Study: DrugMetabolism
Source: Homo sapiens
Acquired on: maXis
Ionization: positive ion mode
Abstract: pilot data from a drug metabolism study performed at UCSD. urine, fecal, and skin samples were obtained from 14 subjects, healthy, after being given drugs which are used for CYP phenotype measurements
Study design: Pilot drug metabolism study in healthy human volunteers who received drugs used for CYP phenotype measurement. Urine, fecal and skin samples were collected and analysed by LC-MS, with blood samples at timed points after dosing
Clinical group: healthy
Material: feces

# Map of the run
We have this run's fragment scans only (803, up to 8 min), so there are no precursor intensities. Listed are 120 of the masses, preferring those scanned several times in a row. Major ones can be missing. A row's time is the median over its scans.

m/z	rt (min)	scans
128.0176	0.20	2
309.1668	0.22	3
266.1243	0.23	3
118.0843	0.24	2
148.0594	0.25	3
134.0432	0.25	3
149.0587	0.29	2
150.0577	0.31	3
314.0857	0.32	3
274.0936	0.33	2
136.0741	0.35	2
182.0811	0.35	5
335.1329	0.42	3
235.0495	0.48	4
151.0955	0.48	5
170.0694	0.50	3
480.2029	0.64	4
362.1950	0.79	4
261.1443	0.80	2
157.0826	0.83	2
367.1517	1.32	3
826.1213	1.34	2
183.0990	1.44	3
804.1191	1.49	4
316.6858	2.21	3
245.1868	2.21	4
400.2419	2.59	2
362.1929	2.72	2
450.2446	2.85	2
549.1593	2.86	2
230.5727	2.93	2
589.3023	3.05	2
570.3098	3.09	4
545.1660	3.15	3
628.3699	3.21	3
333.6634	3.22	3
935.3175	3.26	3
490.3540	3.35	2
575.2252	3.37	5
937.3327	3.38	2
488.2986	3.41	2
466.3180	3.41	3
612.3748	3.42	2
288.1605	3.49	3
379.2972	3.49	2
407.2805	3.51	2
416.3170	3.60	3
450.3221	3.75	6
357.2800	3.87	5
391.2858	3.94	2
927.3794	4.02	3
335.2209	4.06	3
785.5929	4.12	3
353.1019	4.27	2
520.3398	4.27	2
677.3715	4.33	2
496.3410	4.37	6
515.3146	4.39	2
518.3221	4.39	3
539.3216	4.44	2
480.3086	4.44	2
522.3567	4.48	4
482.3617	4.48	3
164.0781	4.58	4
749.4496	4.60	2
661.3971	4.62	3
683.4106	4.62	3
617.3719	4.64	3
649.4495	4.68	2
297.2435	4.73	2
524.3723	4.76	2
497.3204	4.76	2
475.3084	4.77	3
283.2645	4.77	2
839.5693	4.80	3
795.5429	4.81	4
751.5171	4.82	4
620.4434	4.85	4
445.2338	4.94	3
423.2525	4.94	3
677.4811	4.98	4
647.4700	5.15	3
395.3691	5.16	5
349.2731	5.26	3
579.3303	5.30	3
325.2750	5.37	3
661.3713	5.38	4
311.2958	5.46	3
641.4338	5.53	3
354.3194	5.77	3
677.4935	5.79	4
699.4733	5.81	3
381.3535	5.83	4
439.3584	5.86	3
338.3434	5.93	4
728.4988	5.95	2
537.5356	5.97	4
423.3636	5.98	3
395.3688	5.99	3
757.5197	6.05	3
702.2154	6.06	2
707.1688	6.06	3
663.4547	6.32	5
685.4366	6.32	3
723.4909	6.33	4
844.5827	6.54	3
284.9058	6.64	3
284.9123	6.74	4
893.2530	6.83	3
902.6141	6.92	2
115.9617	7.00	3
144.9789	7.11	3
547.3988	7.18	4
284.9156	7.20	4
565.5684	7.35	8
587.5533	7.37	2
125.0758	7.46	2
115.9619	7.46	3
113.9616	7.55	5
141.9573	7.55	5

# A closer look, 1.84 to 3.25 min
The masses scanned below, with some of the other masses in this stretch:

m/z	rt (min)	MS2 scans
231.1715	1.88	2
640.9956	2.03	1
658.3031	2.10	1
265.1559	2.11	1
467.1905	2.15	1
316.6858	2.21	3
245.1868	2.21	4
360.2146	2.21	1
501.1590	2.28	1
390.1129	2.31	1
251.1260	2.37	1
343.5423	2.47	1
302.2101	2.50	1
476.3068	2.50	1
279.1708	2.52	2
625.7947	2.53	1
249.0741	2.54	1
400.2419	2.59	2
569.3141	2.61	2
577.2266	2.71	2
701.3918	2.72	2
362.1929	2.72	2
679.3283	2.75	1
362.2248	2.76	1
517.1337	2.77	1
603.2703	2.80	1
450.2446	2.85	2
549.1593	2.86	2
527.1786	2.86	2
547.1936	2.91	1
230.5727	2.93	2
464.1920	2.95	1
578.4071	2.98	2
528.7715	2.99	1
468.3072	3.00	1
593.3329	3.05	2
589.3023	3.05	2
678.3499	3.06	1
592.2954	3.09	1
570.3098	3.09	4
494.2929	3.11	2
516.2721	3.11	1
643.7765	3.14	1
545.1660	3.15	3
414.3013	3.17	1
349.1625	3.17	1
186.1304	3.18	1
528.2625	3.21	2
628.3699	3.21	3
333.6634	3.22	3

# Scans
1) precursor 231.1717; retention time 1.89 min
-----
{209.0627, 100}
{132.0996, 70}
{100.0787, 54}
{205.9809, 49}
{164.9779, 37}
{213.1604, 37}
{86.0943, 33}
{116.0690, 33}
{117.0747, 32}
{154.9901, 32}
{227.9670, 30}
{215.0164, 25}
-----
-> Ion formula probably C11H23N2O3+. A better scan would help confirm this.

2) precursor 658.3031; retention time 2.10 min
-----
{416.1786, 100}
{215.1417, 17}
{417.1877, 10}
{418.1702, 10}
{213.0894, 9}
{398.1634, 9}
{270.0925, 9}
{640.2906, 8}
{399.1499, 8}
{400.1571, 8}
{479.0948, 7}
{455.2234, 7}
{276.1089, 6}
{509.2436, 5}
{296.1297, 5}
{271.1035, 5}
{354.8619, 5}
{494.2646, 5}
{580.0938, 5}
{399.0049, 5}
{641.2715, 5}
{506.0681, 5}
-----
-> Candidate ion formulas, none certain: C31H48NO14+, score 0.38; C31H49NO12P+, score 0.12.

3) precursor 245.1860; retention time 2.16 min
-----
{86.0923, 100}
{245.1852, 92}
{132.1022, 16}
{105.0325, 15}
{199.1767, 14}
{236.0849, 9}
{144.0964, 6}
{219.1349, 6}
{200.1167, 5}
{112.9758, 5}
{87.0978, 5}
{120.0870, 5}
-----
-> Composition C12H25N2O3+; not identified further. A better scan would help confirm this.

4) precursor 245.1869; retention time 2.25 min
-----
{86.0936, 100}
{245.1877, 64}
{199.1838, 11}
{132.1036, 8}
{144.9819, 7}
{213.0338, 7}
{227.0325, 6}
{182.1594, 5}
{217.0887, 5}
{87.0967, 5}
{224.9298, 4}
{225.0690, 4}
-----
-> Composition C12H25N2O3+; not identified further. A better scan would help confirm this. Much of the strong signal is not assigned to this ion.

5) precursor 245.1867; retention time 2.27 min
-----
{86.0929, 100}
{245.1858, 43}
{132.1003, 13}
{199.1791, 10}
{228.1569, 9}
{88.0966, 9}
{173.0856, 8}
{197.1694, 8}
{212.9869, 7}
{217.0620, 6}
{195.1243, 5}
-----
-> Composition C12H25N2O3+; not identified further. A better scan would help confirm this. Much of the strong signal is not assigned to this ion.

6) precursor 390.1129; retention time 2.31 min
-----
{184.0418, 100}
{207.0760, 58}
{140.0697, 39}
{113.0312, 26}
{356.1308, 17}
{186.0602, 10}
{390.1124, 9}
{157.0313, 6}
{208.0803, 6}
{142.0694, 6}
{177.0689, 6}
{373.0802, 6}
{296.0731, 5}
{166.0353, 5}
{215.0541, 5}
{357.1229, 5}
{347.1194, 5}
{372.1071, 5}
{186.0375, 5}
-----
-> C18H19N3O5S, [M+H]+: cefprozil or an isomer (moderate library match). C1(NC(=O)C(N)c2ccc(O)cc2)C(=O)N2C(C(=O)O)=C(C=CC)CSC12.
Fragment ions: 390.1124 C18H20N3O5S+ (precursor); 373.0802 C18H17N2O5S+ (loss of NH3); 207.0760 C10H11N2O3+; 184.0418 C8H10NO2S+; 157.0313 C7H9O2S+; 140.0697 C7H10NO2+

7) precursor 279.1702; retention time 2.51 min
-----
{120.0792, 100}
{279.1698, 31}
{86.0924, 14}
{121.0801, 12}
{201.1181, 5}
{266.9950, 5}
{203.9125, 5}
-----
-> Tentatively H-Ile-Phe, CCC(C)C(N)C(=O)NC(Cc1ccccc1)C(=O)O or a related isomer (C15H22N2O3, [M+H]+). Class: Carboxylic acids and derivatives. A better scan would help confirm this.
Fragment ions: 279.1698 C15H23N2O3+ (precursor); 120.0792 C8H10N+
Ranked candidates for C15H22N2O3 [M+H]+: H-Ile-Phe, CCC(C)C(N)C(=O)NC(Cc1ccccc1)C(=O)O 0.26; H-Leu-Phe-OH, CC(C)CC(N)C(=O)NC(Cc1ccccc1)C(=O)O 0.16; none of these 0.58

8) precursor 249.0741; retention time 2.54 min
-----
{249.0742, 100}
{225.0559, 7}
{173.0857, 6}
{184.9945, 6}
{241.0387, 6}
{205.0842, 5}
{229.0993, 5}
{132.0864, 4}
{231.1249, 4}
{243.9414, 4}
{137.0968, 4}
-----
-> Ion formula probably C13H13O5+. A better scan would help confirm this.

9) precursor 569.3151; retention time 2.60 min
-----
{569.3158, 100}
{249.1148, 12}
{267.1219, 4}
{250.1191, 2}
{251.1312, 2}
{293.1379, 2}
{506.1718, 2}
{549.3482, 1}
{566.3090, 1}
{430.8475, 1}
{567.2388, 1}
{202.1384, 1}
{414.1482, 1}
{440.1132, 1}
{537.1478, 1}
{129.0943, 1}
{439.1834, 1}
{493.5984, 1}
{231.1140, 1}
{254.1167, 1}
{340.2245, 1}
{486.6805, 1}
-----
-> Composition C24H50NaO13+; not identified further. Another ion of the same compound would help confirm this.

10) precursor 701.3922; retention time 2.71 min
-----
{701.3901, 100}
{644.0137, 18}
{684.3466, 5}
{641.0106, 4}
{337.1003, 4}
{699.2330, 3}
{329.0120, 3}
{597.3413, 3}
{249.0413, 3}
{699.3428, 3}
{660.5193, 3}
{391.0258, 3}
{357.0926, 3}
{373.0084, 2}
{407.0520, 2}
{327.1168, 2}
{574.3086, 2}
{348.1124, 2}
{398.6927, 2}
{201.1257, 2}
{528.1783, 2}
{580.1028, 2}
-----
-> Ion formula probably C30H62NaO16+. Another ion of the same compound would help confirm this.

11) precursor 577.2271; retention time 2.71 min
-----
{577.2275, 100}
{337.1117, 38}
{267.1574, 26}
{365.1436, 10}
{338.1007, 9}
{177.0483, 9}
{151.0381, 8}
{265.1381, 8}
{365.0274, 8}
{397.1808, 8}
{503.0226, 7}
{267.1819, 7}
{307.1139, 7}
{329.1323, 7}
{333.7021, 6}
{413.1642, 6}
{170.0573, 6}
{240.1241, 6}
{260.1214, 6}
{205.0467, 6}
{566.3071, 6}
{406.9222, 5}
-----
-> Ion C27H38NaO12+, likely [M+Na]+ of C27H38O12; structure open. Another ion of the same compound would help confirm this.
Fragment ions: 577.2275 C27H38NaO12+ (precursor); 329.1323 C17H22NaO5+; 267.1819 C12H27O6+; 265.1381 C13H22NaO4+; 151.0381 C8H7O3+

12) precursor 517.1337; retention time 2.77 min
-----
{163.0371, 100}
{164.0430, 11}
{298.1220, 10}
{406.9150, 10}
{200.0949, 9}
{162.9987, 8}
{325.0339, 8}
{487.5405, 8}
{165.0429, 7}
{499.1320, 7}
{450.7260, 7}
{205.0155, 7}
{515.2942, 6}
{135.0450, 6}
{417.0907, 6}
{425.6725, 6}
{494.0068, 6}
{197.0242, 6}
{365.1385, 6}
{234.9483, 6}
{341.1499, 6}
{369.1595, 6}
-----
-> Composition C25H25O12+; not identified further.
Fragment ions: 417.0907 C24H17O7+; 365.1385 C22H21O5+; 325.0339 C17H9O7+; 163.0371 C9H7O3+; 135.0450 C8H7O2+

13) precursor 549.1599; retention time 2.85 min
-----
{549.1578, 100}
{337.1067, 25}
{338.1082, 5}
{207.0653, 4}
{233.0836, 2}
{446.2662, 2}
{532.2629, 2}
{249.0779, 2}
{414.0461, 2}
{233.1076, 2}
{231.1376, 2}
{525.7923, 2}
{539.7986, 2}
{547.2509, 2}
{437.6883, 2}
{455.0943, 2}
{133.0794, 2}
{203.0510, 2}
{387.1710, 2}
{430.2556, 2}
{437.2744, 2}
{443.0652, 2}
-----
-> Ion C24H30NaO13+, likely [M+Na]+ of C24H30O13; structure open. Another ion of the same compound would help confirm this.
Fragment ions: 549.1578 C24H30NaO13+ (precursor); 231.1376 C15H19O2+; 207.0653 C11H11O4+; 203.0510 C6H12NaO6+

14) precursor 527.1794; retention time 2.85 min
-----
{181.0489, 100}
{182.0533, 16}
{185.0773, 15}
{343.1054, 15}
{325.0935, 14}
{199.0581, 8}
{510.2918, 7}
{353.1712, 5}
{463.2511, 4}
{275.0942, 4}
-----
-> Comes out with scan 13, and the two masses fit one molecule, C24H30O13, as [M+Na]+ there and [M+H]+ here. So this ion is probably C24H31O13+.
Fragment ions: 353.1712 C22H25O4+; 325.0935 C15H17O8+; 275.0942 C8H19O10+; 199.0581 C9H11O5+; 181.0489 C9H9O4+
Ranked candidates for C24H30O13 [M+H]+: COc1cc(C(=O)OCC2OC(Oc3cc(OC)c(OC)c(OC)c3)C(O)C(O)C2O)cc(OC)c1O 0.15; none of these 0.85

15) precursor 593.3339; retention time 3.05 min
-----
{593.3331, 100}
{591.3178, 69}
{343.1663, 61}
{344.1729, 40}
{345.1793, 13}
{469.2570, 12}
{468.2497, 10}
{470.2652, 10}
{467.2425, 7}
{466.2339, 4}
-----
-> Ion C33H45N4O6+, likely [M+H]+ of C33H44N4O6; structure open.
Fragment ions: 593.3331 C33H45N4O6+ (precursor); 469.2570 C28H37O6+; 467.2425 C28H35O6+; 345.1793 C19H25N2O4+; 344.1729 C22H22N3O+
Ranked candidates for C33H44N4O6 [M+H]+: CCC1=C(C)C(=O)NC1CC1=NC(=Cc2[nH]c(CC3NC(=O)C(CC)C3C)c(C)c2CCC(=O)O)C(CCC(=O)O)=C1C (in silico) 0.12; CCC=C(C)C(Cc1[nH]c(C=C2N=C(CC3NC(=O)C(C)=C3CC)C(C)=C2CCC(=O)O)c(CCC(=O)O)c1C)NC=O 0.04; none of these 0.84

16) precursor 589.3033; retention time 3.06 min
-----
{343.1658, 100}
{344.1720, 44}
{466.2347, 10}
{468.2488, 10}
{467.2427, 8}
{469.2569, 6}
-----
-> Tentatively C=CC1=C(C)C(CC2=NC(=Cc3[nH]c(CC4NC(=O)C(C)=C4CC)c(C)c3CCC(=O)O)C(CCC(=O)O)=C2C)NC1=O (C33H40N4O6, [M+H]+). A better scan would help confirm this.
Ranked candidates for C33H40N4O6 [M+H]+: C=CC1=C(C)C(CC2=NC(=Cc3[nH]c(CC4NC(=O)C(C)=C4CC)c(C)c3CCC(=O)O)C(CCC(=O)O)=C2C)NC1=O 0.54; none of these 0.46

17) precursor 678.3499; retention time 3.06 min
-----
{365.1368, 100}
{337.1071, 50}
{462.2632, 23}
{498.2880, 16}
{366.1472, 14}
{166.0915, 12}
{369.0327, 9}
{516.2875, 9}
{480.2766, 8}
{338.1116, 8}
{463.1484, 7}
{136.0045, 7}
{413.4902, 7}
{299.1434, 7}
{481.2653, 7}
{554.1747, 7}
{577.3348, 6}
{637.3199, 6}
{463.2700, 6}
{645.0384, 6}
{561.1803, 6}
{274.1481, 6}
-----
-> Ion formula probably C32H56NO12S+. This spectrum alone may not be enough to confirm it.
Fragment ions: 637.3199 C30H53O12S+ (loss of C2H3N); 274.1481 C13H24NO3S+; 136.0045 C3H6NO3S+

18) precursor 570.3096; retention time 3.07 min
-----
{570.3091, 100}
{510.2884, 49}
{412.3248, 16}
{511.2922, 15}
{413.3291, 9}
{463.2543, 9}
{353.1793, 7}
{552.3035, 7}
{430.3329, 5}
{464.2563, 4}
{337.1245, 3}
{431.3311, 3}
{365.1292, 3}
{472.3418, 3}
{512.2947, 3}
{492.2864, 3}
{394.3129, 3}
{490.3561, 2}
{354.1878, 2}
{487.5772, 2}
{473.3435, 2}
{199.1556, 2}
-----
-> Ion C29H48NO8S+, likely [M+H]+ of C29H47NO8S; structure open.
Fragment ions: 570.3091 C29H48NO8S+ (precursor); 510.2884 C27H44NO6S+ (loss of C2H4O2); 472.3418 C29H46NO4+ (loss of H2O4S); 354.1878 C18H28NO6+; 353.1793 C19H29O4S+; 337.1245 C17H21O7+

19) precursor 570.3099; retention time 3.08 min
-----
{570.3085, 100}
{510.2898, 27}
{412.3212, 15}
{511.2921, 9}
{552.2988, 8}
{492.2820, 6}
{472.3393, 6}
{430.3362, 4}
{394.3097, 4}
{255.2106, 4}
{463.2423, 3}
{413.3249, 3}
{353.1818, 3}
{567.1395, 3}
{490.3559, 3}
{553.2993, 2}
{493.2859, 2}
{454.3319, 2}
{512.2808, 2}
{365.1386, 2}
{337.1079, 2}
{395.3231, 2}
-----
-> Ion C29H48NO8S+, likely [M+H]+ of C29H47NO8S; structure open.
Fragment ions: 570.3085 C29H48NO8S+ (precursor); 552.2988 C29H46NO7S+ (loss of H2O); 510.2898 C27H44NO6S+ (loss of C2H4O2); 472.3393 C29H46NO4+ (loss of H2O4S); 454.3319 C26H48NO3S+; 365.1386 C19H25O5S+; 337.1079 C17H21O5S+

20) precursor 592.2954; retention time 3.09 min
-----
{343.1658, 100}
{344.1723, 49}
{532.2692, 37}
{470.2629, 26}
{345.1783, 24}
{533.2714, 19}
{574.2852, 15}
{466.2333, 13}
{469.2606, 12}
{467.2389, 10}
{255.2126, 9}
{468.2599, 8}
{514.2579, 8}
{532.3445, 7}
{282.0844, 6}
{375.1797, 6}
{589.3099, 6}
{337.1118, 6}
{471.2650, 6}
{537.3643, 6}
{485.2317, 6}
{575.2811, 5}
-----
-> Appears at about the same time as scan 18, and together they fit one molecule, C29H47NO8S, as [M+H]+ there and [M+Na]+ here. The ion is then C29H47NNaO8S+.
Fragment ions: 343.1658 C19H28NaO2S+; 255.2126 C16H31S+

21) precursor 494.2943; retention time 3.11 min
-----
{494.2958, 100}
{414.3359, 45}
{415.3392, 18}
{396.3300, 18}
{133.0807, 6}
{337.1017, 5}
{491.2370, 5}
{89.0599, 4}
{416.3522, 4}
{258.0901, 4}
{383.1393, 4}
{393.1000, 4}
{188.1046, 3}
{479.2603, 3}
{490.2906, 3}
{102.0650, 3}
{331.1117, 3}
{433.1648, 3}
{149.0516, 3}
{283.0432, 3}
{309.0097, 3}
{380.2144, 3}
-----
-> Ion formula probably C27H44NO5S+.

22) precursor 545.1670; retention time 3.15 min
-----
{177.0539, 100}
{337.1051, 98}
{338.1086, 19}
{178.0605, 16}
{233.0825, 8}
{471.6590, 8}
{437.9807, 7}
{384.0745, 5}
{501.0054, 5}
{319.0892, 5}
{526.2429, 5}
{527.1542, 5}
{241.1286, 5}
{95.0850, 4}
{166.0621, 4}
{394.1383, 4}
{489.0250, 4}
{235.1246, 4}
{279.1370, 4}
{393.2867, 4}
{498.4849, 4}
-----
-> Candidate ion formulas, none certain: C28H25N4O8+, score 0.13.

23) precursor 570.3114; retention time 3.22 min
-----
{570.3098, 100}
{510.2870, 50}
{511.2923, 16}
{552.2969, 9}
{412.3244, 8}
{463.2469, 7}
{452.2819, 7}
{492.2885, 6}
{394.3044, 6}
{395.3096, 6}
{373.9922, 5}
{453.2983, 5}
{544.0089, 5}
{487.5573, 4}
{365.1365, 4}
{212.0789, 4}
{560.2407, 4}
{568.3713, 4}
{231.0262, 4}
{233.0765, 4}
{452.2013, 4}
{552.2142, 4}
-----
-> Ion C29H48NO8S+, likely [M+H]+ of C29H47NO8S; structure open. Class: Steroids and steroid derivatives. A better scan would help confirm this.
Fragment ions: 570.3098 C29H48NO8S+ (precursor); 552.2969 C29H46NO7S+ (loss of H2O); 510.2870 C27H44NO6S+ (loss of C2H4O2); 463.2469 C26H39O5S+; 453.2983 C26H45O4S+; 395.3096 C24H43O4+; 365.1365 C19H25O5S+

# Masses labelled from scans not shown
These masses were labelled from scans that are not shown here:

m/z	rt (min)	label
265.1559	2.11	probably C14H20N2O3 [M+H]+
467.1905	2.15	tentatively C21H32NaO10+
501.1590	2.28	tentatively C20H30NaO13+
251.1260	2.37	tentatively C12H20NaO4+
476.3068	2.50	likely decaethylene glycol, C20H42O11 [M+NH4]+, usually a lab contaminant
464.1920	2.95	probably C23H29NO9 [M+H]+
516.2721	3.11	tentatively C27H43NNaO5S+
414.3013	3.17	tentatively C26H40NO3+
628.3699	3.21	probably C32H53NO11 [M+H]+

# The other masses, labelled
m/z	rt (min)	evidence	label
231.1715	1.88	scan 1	tentatively C11H23N2O3+
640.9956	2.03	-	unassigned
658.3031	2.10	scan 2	unassigned
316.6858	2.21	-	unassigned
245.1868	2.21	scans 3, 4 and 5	probably C12H25N2O3+
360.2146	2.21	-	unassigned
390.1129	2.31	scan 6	tentatively cefprozil or an isomer, C18H19N3O5S [M+H]+
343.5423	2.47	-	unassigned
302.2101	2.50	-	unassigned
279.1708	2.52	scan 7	tentatively H-Ile-Phe or an isomer, C15H22N2O3 [M+H]+
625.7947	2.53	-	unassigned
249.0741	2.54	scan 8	tentatively C13H13O5+
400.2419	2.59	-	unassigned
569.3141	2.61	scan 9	probably C24H50NaO13+
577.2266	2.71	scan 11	probably C27H38O12 [M+Na]+
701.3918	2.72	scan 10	tentatively C30H62NaO16+
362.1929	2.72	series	probably an ethoxylated polymer, in a series 44.026 Da apart in neutral mass
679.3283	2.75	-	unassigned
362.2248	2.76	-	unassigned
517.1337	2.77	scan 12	C25H25O12+
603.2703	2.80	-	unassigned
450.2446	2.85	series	probably an ethoxylated polymer, in a series 44.026 Da apart in neutral mass
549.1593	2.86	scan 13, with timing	probably [M+Na]+ of the molecule that gives 527.1786 (C24H30O13)
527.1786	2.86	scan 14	probably C24H30O13 [M+H]+
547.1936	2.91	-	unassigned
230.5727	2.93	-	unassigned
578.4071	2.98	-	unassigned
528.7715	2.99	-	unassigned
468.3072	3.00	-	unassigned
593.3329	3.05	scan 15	probably C33H44N4O6 [M+H]+
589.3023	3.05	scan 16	tentatively C=CC1=C(C)C(CC2=NC(=Cc3[nH]c(CC4NC(=O)C(C)=C4CC)c(C)c3CCC(=O)O)C(CCC(=O)O)=C2C)NC1=O, C33H40N4O6 [M+H]+
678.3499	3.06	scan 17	tentatively C32H56NO12S+
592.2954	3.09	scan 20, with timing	probably [M+Na]+ of the molecule that gives 570.3098 (C29H47NO8S)
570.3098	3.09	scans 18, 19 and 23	probably C29H47NO8S [M+H]+
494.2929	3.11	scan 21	tentatively C27H44NO5S+
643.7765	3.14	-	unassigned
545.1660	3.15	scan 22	unassigned
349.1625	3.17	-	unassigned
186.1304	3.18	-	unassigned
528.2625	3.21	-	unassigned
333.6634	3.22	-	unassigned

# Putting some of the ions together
- At 2.86 min, 2 masses probably come from one molecule, C24H30O13: 527.1786 [M+H]+ and 549.1593 [M+Na]+.
- At 3.09 min, 2 masses probably come from one molecule, C29H47NO8S: 570.3098 [M+H]+ and 592.2954 [M+Na]+.